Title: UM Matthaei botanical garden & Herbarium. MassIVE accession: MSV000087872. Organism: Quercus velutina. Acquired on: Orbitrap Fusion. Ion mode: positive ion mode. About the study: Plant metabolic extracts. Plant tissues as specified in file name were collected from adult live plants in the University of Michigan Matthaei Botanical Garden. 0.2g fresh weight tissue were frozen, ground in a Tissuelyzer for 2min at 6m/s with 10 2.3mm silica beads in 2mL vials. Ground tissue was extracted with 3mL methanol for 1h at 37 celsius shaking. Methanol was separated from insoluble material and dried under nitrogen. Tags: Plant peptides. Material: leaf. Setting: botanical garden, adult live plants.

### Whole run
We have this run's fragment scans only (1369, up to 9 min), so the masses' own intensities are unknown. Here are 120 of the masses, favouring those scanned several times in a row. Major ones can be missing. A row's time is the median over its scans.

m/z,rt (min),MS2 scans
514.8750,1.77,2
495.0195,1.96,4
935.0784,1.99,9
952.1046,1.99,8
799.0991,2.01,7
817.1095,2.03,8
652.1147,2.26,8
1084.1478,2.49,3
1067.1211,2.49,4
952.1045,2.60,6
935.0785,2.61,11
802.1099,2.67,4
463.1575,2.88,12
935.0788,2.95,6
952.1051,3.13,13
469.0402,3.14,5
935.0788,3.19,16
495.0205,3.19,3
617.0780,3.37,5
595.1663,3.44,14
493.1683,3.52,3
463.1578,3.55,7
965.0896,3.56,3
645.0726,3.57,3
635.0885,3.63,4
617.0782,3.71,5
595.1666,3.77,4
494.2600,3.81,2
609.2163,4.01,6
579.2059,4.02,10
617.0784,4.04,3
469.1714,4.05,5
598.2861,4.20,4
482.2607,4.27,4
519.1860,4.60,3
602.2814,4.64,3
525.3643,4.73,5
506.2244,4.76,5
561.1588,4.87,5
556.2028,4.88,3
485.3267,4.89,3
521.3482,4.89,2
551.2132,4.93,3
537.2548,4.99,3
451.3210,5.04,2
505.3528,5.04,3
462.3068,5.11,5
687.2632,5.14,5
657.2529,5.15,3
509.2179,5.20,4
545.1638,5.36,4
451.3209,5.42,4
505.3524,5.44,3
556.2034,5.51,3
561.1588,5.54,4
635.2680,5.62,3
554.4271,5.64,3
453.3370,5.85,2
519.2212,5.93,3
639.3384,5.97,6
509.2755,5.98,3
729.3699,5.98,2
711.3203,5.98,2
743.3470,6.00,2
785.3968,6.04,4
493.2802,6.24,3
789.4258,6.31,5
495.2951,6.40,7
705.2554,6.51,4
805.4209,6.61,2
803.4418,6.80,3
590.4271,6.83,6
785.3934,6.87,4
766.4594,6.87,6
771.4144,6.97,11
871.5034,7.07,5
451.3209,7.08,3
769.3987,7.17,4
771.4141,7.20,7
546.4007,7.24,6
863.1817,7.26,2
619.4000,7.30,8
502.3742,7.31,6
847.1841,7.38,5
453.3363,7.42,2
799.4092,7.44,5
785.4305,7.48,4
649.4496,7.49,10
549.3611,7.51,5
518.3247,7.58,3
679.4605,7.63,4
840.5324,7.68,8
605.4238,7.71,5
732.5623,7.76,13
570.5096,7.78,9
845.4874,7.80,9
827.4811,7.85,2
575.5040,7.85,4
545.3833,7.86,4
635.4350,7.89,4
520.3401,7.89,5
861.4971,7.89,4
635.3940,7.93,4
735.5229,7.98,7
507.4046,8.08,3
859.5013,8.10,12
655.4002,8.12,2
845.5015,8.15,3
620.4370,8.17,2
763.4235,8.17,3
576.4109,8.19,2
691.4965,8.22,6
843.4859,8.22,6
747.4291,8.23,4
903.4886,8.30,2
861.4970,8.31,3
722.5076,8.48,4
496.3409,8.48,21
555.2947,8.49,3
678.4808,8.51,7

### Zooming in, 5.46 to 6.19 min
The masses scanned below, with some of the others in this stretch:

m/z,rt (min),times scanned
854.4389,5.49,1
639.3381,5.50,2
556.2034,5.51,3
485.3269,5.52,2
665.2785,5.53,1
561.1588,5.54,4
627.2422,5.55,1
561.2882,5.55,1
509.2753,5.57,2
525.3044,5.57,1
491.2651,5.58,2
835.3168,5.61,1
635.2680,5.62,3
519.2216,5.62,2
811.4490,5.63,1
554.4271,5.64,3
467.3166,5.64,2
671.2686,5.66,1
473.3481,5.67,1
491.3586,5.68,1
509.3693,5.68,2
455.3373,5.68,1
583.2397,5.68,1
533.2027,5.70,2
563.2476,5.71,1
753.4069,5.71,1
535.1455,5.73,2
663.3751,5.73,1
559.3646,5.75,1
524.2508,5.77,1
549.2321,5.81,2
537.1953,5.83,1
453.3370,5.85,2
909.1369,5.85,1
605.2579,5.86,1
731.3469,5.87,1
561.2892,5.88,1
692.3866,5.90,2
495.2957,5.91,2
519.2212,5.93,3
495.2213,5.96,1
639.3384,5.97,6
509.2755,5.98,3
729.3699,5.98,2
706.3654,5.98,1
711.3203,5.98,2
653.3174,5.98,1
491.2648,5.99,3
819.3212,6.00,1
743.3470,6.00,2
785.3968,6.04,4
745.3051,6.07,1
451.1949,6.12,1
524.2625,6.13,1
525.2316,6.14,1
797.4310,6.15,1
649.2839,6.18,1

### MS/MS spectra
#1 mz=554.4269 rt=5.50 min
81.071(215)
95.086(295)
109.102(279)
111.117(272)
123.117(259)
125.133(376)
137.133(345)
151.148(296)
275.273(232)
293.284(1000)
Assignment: Ion C28H60NO9+, likely [M+NH4]+ of C28H56O9; structure open.

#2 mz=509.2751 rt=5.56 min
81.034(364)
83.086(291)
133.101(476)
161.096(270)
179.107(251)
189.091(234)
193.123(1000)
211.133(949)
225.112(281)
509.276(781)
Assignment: Tentative composition C27H41O9+.

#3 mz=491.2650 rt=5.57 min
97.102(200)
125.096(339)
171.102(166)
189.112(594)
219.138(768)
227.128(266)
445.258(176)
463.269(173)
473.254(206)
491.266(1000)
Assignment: Tentative composition C27H39O8+.

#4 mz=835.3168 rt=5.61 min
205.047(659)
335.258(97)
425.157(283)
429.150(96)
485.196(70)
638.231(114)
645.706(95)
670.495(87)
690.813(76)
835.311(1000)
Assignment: Ion C42H52NaO16+, likely [M+Na]+ of C42H52O16; structure open. A better scan would help confirm this.
Candidates for C42H52O16 [M+Na]+, with the chance of each: COc1cc(C(O)C(CO)Oc2c(OC)cc(C(O)C(CO)Oc3c(OC)cc(C4Oc5c(OC)cc(CCCO)cc5C4CO)cc3OC)cc2OC)ccc1O (in silico), p=14% | something else, p=86%

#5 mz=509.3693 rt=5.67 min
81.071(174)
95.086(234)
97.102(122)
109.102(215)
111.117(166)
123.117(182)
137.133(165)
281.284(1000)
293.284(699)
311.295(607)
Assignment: Candidate ion formulas, none certain: C26H53O9+, score 0.70; C27H49N4O5+, score 0.10. The first would be C26H52O9 as [M+H]+. Fragments with one fitting formula: 123.117 C9H15+, 111.117 C8H15+, 109.102 C8H13+, 95.086 C7H11+, 81.071 C6H9+.

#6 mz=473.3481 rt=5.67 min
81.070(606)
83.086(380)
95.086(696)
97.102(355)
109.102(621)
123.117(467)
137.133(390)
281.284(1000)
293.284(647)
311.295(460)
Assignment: Tentative composition C26H49O7+. This ion alone may not settle the call.

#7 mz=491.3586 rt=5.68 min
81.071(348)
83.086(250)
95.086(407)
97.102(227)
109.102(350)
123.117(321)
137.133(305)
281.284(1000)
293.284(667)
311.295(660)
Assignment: Candidate ion formulas, none certain: C26H51O8+, score 0.74; C27H47N4O4+, score 0.08. The first would be C26H50O8 as [M+H]+. Precursor loses C6H12O6 to 311.295. Fragments with one fitting formula: 137.133 C10H17+, 123.117 C9H15+, 109.102 C8H13+, 95.086 C7H11+, 81.071 C6H9+.

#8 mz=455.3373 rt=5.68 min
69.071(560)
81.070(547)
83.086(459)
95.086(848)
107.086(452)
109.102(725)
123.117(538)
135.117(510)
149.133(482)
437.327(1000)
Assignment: Tentative composition C26H47O6+.

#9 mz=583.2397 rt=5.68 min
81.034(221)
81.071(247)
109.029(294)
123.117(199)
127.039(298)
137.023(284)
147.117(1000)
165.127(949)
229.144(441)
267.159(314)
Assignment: Tentative composition C28H39O13+.

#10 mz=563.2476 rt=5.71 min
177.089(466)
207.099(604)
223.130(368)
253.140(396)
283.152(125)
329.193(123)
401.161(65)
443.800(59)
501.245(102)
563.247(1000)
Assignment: Tentative composition C27H40NaO11+. A better scan would help confirm this.

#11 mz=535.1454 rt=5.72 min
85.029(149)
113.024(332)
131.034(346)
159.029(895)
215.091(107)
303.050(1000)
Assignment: Tentatively Parthenosin, CCCCOC(=O)C1OC(Oc2c(-c3ccc(O)c(O)c3)oc3cc(O)cc(O)c3c2=O)C(O)C(O)C1O or a related isomer (C25H26O13, [M+H]+). Class: Flavonoids.

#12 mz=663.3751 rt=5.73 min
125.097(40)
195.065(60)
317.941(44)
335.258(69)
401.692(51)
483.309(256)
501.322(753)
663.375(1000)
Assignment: Tentative composition C36H55O11+.
Candidates for C36H54O11 [M+H]+, with the chance of each: CC(C)(O)CCC(=O)C(C)(O)C1CCC2(C)C3CC=C4C(C=C(OC5OC(CO)C(O)C(O)C5O)C(=O)C4(C)C)C3(C)C(=O)CC12C, p=11% | something else, p=89%

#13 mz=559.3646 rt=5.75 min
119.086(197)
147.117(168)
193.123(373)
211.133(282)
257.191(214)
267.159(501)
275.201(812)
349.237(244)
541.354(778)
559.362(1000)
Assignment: Tentative composition C33H51O7+.

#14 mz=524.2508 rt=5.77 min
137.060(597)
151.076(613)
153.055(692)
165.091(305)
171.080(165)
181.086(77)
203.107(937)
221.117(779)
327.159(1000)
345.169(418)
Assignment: Tentatively COc1cc(C2OC(c3ccc(OC4OC(CO)C(O)C(O)C4O)c(OC)c3)C(C)C2C)ccc1O or a related isomer (C26H34O10, [M+NH4]+). Class: Lignan glycosides.
Candidates for C26H34O10 [M+NH4]+, with the chance of each: COc1cc(C2OC(c3ccc(OC4OC(CO)C(O)C(O)C4O)c(OC)c3)C(C)C2C)ccc1O, p=34% | something else, p=66%

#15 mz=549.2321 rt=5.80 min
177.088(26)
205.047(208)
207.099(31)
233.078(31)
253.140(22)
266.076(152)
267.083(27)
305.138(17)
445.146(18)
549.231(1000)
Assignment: Tentative composition C26H38NaO11+.

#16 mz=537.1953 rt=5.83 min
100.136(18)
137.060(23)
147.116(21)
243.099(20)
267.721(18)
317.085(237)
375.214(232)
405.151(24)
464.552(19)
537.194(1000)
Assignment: Tentative composition C24H34NaO12+. This ion alone may not settle the call.

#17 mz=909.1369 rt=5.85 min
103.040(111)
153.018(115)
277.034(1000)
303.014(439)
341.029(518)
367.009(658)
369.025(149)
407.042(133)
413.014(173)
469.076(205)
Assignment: Ion C41H33O24+, likely [M+H]+ of C41H32O24; structure open. Class: Tannins.

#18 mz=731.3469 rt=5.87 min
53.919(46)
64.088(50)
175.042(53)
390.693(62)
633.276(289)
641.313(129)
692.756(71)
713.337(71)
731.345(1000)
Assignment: Tentative composition C35H55O16+. This ion alone may not settle the call.

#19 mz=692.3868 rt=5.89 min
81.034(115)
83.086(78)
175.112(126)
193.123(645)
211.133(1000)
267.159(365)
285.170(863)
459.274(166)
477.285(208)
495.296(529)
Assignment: Likely the lipid MGDG 24:4;O4 (C33H54O14, [M+NH4]+).

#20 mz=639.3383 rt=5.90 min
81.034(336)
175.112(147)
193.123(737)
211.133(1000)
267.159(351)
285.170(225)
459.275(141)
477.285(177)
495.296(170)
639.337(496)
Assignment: Tentative composition C31H52NaO12+. A better scan would help confirm this.

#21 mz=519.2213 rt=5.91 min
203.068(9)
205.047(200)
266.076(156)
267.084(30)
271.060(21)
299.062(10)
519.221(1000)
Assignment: Tentative composition C25H36NaO10+. A better scan would help confirm this.

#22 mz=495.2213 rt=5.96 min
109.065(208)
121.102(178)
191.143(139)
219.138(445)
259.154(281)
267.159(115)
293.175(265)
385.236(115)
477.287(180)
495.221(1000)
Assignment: Tentative composition C23H36NaO10+. A better scan would help confirm this.

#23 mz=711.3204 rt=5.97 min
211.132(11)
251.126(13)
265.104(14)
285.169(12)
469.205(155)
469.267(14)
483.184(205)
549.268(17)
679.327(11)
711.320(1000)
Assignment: A weak lead: MGDG 24:5;O5, C33H52O15, [M+Na]+. This ion alone may not settle the call.

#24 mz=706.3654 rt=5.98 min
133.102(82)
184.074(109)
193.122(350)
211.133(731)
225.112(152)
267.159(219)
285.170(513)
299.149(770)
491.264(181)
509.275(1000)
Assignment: Appears at about the same time as scan 23, and together they fit one molecule, C33H52O15, as [M+Na]+ there and [M+NH4]+ here. A weak lead: MGDG 24:5;O5, C33H52O15, [M+NH4]+.

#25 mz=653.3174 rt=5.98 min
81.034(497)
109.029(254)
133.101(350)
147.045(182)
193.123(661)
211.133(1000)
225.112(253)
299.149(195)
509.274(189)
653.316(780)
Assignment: Candidate ion formulas, none certain: C33H49O13+, score 0.69. The first would be C33H48O13 as [M+H]+. Fragments with one fitting formula: 133.101 C10H13+, 109.029 C6H5O2+, 81.034 C5H5O+.

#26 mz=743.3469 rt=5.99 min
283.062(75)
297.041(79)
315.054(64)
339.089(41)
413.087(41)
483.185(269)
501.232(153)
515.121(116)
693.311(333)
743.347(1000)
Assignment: Tentative composition C34H56NaO16+.

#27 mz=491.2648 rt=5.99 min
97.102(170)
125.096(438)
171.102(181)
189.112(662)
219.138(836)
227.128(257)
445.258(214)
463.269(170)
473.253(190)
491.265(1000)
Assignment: Tentative composition C27H39O8+.

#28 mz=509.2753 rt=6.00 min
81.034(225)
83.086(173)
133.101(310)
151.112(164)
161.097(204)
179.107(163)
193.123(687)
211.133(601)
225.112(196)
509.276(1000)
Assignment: Tentative composition C27H41O9+.

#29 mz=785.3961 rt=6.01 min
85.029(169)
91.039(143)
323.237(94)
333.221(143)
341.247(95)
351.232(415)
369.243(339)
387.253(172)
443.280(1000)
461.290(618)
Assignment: Tentative composition C39H61O16+. Class: Steroids and steroid derivatives.

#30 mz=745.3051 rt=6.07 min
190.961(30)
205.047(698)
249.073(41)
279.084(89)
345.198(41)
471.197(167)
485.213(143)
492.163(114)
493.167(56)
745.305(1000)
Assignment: Tentative composition C36H50NaO15+. A better scan would help confirm this.

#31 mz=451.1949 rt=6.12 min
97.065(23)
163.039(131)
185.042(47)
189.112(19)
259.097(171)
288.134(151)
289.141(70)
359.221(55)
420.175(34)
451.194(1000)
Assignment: Tentative composition C21H32NaO9+. A better scan would help confirm this.

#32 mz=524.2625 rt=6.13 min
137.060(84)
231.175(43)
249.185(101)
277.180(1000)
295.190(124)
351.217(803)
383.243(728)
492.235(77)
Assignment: Tentative composition C23H43NO10P+. This ion alone may not settle the call.

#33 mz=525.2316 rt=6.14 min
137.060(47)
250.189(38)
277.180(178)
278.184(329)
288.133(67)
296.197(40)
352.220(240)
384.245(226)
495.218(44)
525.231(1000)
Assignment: Tentative composition C24H38NaO11+. A better scan would help confirm this.

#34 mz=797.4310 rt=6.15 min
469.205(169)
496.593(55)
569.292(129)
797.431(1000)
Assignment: Tentative composition C41H65O15+. A better scan would help confirm this.

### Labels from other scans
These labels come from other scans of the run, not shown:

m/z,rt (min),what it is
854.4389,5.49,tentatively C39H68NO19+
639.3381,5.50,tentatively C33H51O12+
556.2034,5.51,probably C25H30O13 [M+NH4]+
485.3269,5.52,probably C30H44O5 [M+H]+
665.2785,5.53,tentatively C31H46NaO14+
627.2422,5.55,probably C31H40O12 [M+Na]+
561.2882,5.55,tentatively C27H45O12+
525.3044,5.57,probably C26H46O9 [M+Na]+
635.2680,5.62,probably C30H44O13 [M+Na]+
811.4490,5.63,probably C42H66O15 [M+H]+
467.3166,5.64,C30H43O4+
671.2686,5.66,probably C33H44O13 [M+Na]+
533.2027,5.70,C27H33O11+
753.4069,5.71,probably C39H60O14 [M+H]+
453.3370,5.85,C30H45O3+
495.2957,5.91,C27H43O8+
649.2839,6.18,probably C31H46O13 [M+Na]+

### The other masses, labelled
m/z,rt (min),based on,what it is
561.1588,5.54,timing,probably [M+Na]+ of the molecule that gives 556.2034 (C25H30O13)
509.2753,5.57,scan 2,tentatively C27H41O9+
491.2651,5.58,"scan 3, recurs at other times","tentatively C27H39O8+ (perhaps background, or a peak's tail)"
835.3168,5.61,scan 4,probably C42H52O16 [M+Na]+
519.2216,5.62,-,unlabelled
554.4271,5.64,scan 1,probably C28H56O9 [M+NH4]+
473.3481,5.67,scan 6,tentatively C26H49O7+
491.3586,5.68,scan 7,unlabelled
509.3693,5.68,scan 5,unlabelled
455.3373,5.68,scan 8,tentatively C26H47O6+
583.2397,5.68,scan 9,tentatively C28H39O13+
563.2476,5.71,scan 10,tentatively C27H40NaO11+
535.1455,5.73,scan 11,"tentatively Parthenosin or an isomer, C25H26O13 [M+H]+"
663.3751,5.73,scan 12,tentatively C36H55O11+
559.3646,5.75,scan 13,tentatively C33H51O7+
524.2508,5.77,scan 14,"tentatively COc1cc(C2OC(c3ccc(OC4OC(CO)C(O)C(O)C4O)c(OC)c3)C(C)C2C)ccc1O or an isomer, C26H34O10 [M+NH4]+"
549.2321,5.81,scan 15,tentatively C26H38NaO11+
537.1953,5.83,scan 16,tentatively C24H34NaO12+
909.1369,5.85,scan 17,probably C41H32O24 [M+H]+
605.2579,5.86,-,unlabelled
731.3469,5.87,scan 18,tentatively C35H55O16+
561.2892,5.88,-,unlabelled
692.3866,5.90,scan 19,"likely MGDG 24:4;O4, C33H54O14 [M+NH4]+"
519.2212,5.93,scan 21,tentatively C25H36NaO10+
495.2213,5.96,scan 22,tentatively C23H36NaO10+
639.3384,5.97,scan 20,tentatively C31H52NaO12+
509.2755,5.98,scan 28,tentatively C27H41O9+
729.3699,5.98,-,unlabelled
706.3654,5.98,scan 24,"tentatively MGDG 24:5;O5, C33H52O15 [M+NH4]+"
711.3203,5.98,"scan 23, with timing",probably [M+Na]+ of the molecule that gives 706.3654 (tentatively MGDG 24:5;O5)
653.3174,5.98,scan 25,unlabelled
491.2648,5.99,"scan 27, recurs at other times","tentatively C27H39O8+ (perhaps background, or a peak's tail)"
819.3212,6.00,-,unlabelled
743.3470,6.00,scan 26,tentatively C34H56NaO16+
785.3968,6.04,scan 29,tentatively C39H61O16+
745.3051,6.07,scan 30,tentatively C36H50NaO15+
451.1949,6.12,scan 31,tentatively C21H32NaO9+
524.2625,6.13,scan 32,tentatively C23H43NO10P+
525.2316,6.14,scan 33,tentatively C24H38NaO11+
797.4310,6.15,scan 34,tentatively C41H65O15+

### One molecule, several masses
- At 5.51 min, 2 masses probably come from one molecule, C25H30O13: 556.2034 [M+NH4]+ and 561.1588 [M+Na]+.
- At 5.98 min, 2 masses probably come from one molecule, tentatively MGDG 24:5;O5 (C33H52O15): 706.3654 [M+NH4]+ and 711.3203 [M+Na]+.